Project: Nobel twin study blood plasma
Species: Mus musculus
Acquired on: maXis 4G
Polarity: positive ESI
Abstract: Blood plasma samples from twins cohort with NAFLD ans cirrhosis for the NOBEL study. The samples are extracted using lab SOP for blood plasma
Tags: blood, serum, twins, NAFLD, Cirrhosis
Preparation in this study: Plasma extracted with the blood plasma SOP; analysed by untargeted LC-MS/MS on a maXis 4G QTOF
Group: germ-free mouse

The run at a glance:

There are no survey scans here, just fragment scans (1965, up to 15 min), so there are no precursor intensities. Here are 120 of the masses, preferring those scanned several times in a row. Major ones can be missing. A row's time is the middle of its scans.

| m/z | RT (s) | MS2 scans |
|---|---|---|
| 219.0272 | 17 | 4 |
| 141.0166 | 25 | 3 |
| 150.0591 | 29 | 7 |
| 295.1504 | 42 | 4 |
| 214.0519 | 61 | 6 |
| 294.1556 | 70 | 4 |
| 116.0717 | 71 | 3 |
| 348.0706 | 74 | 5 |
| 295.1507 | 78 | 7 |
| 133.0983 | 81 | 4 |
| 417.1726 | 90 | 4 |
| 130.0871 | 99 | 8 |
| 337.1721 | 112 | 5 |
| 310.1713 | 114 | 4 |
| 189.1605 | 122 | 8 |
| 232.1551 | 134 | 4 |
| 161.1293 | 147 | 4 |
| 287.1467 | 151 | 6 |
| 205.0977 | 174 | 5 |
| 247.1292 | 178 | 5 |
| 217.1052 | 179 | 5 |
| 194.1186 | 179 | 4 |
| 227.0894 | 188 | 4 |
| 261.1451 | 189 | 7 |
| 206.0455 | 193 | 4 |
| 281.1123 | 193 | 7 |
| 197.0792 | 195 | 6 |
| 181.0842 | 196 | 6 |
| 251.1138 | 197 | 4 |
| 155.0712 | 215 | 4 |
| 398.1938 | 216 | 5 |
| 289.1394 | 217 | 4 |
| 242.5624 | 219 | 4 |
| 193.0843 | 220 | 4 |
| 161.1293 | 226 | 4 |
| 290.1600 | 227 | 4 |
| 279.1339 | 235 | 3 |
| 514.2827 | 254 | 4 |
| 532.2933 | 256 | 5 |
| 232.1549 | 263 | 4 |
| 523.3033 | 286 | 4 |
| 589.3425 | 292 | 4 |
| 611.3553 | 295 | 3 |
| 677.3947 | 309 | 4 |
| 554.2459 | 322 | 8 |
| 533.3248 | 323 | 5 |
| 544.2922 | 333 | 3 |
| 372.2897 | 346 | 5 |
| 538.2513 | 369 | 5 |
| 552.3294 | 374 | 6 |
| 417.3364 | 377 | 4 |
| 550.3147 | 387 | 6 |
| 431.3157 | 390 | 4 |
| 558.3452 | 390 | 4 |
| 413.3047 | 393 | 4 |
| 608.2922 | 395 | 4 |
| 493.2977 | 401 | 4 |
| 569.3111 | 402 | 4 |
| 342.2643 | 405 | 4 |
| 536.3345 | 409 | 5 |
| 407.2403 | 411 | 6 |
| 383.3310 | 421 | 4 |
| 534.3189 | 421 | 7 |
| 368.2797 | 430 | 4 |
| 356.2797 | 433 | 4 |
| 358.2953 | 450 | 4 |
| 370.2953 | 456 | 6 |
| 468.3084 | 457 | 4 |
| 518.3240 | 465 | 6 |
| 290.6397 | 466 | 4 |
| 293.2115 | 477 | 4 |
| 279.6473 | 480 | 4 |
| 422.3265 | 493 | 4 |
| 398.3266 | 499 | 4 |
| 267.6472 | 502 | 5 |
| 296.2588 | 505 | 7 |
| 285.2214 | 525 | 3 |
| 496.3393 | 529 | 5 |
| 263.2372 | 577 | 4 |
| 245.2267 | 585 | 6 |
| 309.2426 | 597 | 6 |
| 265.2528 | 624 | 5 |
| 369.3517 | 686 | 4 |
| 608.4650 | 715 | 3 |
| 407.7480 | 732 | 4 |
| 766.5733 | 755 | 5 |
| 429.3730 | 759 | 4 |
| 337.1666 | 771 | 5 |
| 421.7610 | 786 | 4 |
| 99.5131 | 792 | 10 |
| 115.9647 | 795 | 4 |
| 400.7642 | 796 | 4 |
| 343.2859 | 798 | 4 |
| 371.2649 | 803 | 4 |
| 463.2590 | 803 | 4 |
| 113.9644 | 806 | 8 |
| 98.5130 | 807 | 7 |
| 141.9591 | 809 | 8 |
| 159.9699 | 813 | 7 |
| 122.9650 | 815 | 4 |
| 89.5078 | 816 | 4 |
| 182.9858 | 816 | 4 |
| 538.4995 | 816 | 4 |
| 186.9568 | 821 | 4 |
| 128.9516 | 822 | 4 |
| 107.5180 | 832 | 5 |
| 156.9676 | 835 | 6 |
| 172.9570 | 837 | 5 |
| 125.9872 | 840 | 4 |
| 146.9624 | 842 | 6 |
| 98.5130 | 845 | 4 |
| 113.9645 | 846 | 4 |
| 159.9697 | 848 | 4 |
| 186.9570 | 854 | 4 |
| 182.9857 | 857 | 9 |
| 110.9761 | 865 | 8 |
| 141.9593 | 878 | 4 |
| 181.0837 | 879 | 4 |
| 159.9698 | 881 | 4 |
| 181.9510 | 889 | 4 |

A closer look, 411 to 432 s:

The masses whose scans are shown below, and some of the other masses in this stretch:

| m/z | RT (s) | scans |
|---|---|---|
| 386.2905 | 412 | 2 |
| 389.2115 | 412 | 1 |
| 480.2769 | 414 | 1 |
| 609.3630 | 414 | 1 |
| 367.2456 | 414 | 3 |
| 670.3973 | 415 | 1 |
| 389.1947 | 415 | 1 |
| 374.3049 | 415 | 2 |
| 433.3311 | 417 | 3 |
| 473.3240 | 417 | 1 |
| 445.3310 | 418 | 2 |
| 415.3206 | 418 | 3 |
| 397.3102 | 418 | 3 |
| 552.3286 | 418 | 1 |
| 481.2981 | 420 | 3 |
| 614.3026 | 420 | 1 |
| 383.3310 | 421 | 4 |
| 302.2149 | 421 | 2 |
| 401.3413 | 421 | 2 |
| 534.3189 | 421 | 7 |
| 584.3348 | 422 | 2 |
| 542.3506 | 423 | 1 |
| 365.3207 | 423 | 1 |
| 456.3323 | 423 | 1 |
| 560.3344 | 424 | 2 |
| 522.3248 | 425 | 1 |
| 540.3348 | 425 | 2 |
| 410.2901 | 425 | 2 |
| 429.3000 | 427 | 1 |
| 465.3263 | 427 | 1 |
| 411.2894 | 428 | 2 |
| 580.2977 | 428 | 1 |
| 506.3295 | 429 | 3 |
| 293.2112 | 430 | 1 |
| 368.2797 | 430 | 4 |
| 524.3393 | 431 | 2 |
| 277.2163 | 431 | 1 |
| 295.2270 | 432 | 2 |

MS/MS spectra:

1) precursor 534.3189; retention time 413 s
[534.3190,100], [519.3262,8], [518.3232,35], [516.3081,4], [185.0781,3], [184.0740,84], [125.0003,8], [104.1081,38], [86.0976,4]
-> Tentatively the lipid PC 18:2 (C26H48NO8P, [M+H]+). Estimated probability 0.62.
Peaks: 86.0976: C5H12N+; 104.1081: C5H14NO+; 125.0003: C2H6O4P+; 184.0740: C5H15NO4P+; 534.3190: C26H49NO8P+ (precursor)

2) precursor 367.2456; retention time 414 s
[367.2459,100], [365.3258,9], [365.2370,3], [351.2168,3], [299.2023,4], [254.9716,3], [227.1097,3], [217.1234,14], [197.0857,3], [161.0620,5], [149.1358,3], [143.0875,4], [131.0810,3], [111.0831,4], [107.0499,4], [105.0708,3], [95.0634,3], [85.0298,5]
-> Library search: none. No formula scored well. By mass alone: 107.0499 C7H7O+, 105.0708 C8H9+.

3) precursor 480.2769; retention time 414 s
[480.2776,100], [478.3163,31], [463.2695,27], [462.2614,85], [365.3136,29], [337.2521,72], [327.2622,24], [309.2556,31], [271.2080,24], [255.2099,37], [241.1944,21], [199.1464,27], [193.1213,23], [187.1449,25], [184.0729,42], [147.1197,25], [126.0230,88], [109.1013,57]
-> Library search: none. No formula scored well. By mass alone: 109.1013 C8H13+.

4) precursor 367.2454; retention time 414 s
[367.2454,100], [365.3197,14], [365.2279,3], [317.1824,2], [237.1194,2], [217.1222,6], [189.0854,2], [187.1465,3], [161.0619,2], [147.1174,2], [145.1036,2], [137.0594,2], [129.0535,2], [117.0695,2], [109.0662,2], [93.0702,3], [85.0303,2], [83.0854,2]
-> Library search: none. No formula scored well. By mass alone: 147.1174 C11H15+, 109.0662 C7H9O+, 93.0702 C7H9+, 83.0854 C6H11+.

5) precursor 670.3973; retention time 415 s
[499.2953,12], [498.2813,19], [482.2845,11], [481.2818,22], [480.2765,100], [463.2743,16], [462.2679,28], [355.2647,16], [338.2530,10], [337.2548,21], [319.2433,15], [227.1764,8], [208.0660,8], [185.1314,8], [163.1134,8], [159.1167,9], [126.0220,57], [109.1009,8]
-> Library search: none. No formula scored well. By mass alone: 163.1134 C11H15O+, 109.1009 C8H13+.

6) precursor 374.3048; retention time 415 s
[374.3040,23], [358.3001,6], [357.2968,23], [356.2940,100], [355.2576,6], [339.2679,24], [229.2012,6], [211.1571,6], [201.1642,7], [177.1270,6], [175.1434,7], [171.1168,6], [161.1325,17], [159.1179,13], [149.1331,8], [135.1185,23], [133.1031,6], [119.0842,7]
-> Ion formula probably C24H40NO2+.

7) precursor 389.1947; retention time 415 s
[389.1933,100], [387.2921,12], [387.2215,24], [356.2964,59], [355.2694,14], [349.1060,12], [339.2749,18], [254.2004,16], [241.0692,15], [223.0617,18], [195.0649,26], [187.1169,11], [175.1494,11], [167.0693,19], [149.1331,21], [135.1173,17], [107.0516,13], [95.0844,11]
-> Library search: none. No formula scored well. By mass alone: 149.1331 C11H17+, 135.1173 C10H15+.

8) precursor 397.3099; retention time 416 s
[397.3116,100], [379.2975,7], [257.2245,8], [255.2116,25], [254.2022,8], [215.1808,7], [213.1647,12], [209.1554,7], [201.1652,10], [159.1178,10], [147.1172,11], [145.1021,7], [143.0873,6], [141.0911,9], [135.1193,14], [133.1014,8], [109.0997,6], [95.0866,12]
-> The ion is C27H41O2+. Estimated probability 0.98.
Peaks: 95.0866: C7H11+; 133.1014: C10H13+; 141.0911: C8H13O2+; 145.1021: C11H13+; 147.1172: C11H15+; 159.1178: C12H15+; 201.1652: C15H21+; 209.1554: C13H21O2+; 213.1647: C16H21+; 215.1808: C16H23+; 255.2116: C19H27+; 397.3116: C27H41O2+ (precursor)

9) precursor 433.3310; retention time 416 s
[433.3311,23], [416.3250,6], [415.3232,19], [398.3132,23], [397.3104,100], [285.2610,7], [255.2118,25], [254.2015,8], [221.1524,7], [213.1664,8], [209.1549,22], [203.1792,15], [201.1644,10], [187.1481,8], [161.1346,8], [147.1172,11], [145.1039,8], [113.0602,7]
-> The ion is C27H45O4+. Estimated probability 1.00.
Peaks: 113.0602: C6H9O2+; 147.1172: C11H15+; 187.1481: C14H19+; 201.1644: C15H21+; 209.1549: C13H21O2+; 255.2118: C19H27+; 397.3104: C27H41O2+ (loss of 2 H2O); 415.3232: C27H43O3+ (loss of H2O); 433.3311: C27H45O4+ (precursor)

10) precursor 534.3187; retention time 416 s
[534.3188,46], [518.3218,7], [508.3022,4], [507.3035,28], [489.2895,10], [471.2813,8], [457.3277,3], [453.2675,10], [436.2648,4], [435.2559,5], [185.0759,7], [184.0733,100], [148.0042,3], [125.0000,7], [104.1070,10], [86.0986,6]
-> Likely the lipid PC 18:2 (C26H48NO8P, [M+H]+). Estimated probability 0.74.
Peaks: 104.1070: C5H14NO+; 125.0000: C2H6O4P+; 436.2648: C24H39NO4P+; 453.2675: C24H40NO5P+•; 534.3188: C26H49NO8P+ (precursor)

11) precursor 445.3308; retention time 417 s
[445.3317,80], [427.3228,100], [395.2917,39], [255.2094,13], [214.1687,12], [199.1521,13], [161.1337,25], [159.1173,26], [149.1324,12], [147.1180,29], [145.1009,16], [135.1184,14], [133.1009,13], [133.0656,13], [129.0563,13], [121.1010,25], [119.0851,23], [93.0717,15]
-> The ion is C28H45O4+. Estimated probability 1.00.
Peaks: 121.1010: C9H13+; 133.0656: C9H9O+; 133.1009: C10H13+; 135.1184: C10H15+; 147.1180: C11H15+; 149.1324: C11H17+; 159.1173: C12H15+; 161.1337: C12H17+; 427.3228: C28H43O3+ (loss of H2O); 445.3317: C28H45O4+ (precursor)

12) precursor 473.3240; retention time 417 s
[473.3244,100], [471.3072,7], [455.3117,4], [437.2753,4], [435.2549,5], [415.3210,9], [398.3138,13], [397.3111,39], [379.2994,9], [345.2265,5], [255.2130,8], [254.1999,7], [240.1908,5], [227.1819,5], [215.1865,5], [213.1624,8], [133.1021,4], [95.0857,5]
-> [M+Na]+ of C27H46O5; a weak lead is trihydroxycholestanoic acid, CC(CCCC(C)C1CCC2C3C(O)CC4CC(O)CCC4(C)C3CC(O)C12C)C(=O)O or something close to it. Estimated probability 0.58.
Peaks: 95.0857: C7H11+; 133.1021: C10H13+; 255.2130: C19H27+; 379.2994: C25H40NaO+ (loss of C2H6O4); 473.3244: C27H46NaO5+ (precursor)
Candidates for C27H46O5 [M+Na]+, with the chance of each: trihydroxycholestanoic acid, CC(CCCC(C)C1CCC2C3C(O)CC4CC(O)CCC4(C)C3CC(O)C12C)C(=O)O 45%; none of these 55%

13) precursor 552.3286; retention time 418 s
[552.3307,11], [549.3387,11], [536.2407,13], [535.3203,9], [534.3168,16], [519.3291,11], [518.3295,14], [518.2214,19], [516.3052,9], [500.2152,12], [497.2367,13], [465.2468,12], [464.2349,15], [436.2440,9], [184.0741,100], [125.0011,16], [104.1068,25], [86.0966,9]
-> Ion formula probably C26H51NO9P+. Estimated probability 0.57.
Peaks: 86.0966: C5H12N+; 104.1068: C5H14NO+; 125.0011: C2H6O4P+; 184.0741: C5H15NO4P+; 552.3307: C26H51NO9P+ (precursor)

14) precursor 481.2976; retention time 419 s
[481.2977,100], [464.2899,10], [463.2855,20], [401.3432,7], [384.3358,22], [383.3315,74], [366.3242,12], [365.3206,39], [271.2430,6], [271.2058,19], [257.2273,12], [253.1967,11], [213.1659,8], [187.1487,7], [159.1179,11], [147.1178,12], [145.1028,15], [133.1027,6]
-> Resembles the [M+H-2H2O]+ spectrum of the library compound (CC(CCC(CCO)OS(=O)(=O)O)C1CCC2C3C(O)CC4CC(O)CCC4(C)C3CC(O)C12C, m/z 483.2775); the precursor differs by +CH2 -O. That gives C27H45O5S+. The scaffold is a hypothesis.
Peaks: 133.1027: C10H13+; 145.1028: C11H13+; 147.1178: C11H15+; 159.1179: C12H15+; 187.1487: C14H19+; 213.1659: C16H21+; 253.1967: C19H25+; 257.2273: C19H29+; 271.2058: C19H27O+; 271.2430: C20H31+; 383.3315: C27H43O+ (loss of H2O4S); 401.3432: C27H45O2+ (loss of SO3); 481.2977: C27H45O5S+ (precursor)

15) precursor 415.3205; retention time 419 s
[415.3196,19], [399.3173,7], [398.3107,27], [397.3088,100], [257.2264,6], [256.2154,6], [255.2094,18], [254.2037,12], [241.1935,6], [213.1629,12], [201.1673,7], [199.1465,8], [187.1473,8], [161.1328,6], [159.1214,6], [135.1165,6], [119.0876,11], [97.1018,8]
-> Comes out with scan 12, and together they fit one molecule, C27H46O5, as [M+Na]+ there and [M+H-2H2O]+ here. That would make the ion C27H43O3+.

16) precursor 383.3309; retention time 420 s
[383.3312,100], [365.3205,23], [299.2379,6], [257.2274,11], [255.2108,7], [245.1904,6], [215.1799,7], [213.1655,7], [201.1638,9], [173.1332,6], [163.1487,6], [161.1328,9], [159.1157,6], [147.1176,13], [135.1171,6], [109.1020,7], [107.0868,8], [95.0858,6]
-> The ion is C27H43O+. Possibly formed in the source. Estimated probability 0.99.
Peaks: 95.0858: C7H11+; 107.0868: C8H11+; 109.1020: C8H13+; 135.1171: C10H15+; 147.1176: C11H15+; 161.1328: C12H17+; 163.1487: C12H19+; 173.1332: C13H17+; 201.1638: C15H21+; 213.1655: C16H21+; 215.1799: C16H23+; 245.1904: C17H25O+; 255.2108: C19H27+; 257.2274: C19H29+; 299.2379: C21H31O+ (loss of C6H12); 365.3205: C27H41+ (loss of H2O); 383.3312: C27H43O+ (precursor)

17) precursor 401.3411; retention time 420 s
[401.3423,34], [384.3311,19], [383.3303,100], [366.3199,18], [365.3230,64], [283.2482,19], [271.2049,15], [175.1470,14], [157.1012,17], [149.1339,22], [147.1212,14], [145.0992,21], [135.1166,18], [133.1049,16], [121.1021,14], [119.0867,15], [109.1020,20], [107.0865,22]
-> The ion is C27H45O2+.

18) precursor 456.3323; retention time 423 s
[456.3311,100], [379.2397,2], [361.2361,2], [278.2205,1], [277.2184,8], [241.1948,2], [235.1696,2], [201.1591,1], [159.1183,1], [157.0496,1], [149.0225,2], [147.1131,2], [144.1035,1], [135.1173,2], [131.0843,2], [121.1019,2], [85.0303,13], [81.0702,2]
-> Lipid: CAR 18:2;O2 (C25H45NO6, [M+H]+). Only the carbons, unsaturation and extra oxygens of the chain are known.
Peaks: 81.0702: C6H9+; 121.1019: C9H13+; 135.1173: C10H15+; 144.1035: C7H14NO2+; 157.0496: C7H9O4+; 159.1183: C12H15+; 235.1696: C15H23O2+; 277.2184: C18H29O2+; 456.3311: C25H46NO6+ (precursor)

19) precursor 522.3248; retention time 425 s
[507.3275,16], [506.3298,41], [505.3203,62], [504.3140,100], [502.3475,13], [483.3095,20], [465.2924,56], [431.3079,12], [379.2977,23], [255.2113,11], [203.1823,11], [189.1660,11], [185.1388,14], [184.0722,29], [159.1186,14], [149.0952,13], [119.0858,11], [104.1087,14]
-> Ion formula probably C29H48NO5S+. This ion alone may not settle the call.

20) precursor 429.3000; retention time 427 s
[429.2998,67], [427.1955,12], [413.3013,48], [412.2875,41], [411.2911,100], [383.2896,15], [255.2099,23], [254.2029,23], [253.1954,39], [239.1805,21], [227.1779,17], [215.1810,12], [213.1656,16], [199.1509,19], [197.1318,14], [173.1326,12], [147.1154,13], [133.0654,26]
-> The ion is C27H41O4+. Estimated probability 0.97.
Peaks: 133.0654: C9H9O+; 173.1326: C13H17+; 213.1656: C16H21+; 215.1810: C16H23+; 239.1805: C18H23+; 253.1954: C19H25+; 254.2029: C19H26+•; 411.2911: C27H39O3+ (loss of H2O); 429.2998: C27H41O4+ (precursor)

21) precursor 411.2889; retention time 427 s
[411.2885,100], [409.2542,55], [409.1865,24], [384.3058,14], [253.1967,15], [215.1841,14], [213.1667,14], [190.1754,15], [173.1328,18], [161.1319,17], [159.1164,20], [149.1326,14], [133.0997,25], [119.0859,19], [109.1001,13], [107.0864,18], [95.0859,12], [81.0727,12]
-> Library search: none. No formula scored well. By mass alone: 173.1328 C13H17+, 149.1326 C11H17+, 119.0859 C9H11+, 107.0864 C8H11+, 95.0859 C7H11+.

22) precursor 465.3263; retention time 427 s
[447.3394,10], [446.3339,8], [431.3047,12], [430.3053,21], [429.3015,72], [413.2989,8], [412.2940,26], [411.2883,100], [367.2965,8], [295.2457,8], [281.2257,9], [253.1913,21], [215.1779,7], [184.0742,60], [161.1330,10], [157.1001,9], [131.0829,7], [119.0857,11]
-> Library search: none. No formula scored well. By mass alone: 161.1330 C12H17+, 119.0857 C9H11+.

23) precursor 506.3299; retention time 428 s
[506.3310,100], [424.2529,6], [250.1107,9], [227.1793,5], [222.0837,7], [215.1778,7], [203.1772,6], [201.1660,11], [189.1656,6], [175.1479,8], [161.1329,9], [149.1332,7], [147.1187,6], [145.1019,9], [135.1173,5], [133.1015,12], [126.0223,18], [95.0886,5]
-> The ion is C29H48NO4S+.

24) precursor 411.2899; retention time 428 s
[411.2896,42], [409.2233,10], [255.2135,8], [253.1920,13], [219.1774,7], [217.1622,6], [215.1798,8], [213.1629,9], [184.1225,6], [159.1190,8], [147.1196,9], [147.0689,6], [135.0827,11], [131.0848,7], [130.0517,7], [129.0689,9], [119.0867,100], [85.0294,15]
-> Ion formula probably C27H39O3+. Estimated probability 0.79.
Peaks: 85.0294: C4H5O2+; 119.0867: C9H11+; 215.1798: C16H23+; 411.2896: C27H39O3+ (precursor)

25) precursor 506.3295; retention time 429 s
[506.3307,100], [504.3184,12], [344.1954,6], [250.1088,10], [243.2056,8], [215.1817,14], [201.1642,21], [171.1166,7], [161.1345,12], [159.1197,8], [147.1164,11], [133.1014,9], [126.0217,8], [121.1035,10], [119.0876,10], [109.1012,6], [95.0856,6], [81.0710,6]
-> Ion formula probably C29H48NO4S+.

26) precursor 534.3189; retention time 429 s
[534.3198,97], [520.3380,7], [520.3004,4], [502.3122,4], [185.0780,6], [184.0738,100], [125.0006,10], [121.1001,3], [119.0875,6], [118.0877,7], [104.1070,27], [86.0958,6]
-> Ion formula probably C26H49NO8P+. Estimated probability 0.58.
Peaks: 104.1070: C5H14NO+; 118.0877: C5H12NO2+; 125.0006: C2H6O4P+; 184.0738: C5H15NO4P+; 534.3198: C26H49NO8P+ (precursor)

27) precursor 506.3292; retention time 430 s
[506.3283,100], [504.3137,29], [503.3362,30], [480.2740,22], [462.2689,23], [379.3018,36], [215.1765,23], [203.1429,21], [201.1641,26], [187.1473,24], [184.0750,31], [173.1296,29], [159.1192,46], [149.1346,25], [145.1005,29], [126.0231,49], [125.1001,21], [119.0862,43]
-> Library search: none. No formula scored well. By mass alone: 119.0862 C9H11+.

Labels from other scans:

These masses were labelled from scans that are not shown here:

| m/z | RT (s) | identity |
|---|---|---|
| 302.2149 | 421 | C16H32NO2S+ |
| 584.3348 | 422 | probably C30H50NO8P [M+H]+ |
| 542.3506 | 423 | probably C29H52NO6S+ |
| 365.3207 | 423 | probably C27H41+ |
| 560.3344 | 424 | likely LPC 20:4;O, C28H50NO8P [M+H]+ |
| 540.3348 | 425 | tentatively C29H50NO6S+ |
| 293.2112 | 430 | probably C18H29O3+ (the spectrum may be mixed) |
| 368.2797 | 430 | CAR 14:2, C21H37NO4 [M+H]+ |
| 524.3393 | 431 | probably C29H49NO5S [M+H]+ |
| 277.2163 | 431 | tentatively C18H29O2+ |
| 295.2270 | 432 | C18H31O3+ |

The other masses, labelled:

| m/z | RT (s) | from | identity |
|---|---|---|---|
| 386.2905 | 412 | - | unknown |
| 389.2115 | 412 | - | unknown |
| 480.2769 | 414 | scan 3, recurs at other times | unknown (perhaps background, or a peak's tail) |
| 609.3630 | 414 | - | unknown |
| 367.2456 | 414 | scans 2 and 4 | unknown |
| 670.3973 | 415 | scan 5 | unknown |
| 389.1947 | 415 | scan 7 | unknown |
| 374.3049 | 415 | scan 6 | tentatively C24H40NO2+ |
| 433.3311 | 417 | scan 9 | C27H45O4+ |
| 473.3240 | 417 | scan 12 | tentatively trihydroxycholestanoic acid or an isomer, C27H46O5 [M+Na]+ |
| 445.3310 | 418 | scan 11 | C28H45O4+ |
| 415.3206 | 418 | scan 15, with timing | probably [M+H-2H2O]+ of the molecule that gives 473.3240 (tentatively trihydroxycholestanoic acid or an isomer) |
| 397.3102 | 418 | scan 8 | C27H41O2+ |
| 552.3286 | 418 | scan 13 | tentatively C26H51NO9P+ |
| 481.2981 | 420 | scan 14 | C27H45O5S+ |
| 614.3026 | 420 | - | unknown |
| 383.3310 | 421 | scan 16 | C27H43O+ |
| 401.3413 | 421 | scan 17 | probably C27H45O2+ |
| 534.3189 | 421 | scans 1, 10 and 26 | likely PC 18:2, C26H48NO8P [M+H]+ |
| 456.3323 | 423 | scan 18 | CAR 18:2;O2, C25H45NO6 [M+H]+ |
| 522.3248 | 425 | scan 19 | tentatively C29H48NO5S+ |
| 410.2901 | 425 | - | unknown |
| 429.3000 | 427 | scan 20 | C27H41O4+ |
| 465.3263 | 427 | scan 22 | unknown |
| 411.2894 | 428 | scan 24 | tentatively C27H39O3+ |
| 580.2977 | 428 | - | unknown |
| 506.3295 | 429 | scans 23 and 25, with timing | probably [M+H-H2O]+ of the molecule that gives 524.3393 (C29H49NO5S) |

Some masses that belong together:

- At 417 s, 2 masses probably come from one molecule, tentatively trihydroxycholestanoic acid or an isomer (C27H46O5): 473.3240 [M+Na]+ and 415.3206 [M+H-2H2O]+.
- At 431 s, 2 masses probably come from one molecule, C29H49NO5S: 524.3393 [M+H]+ and 506.3295 [M+H-H2O]+.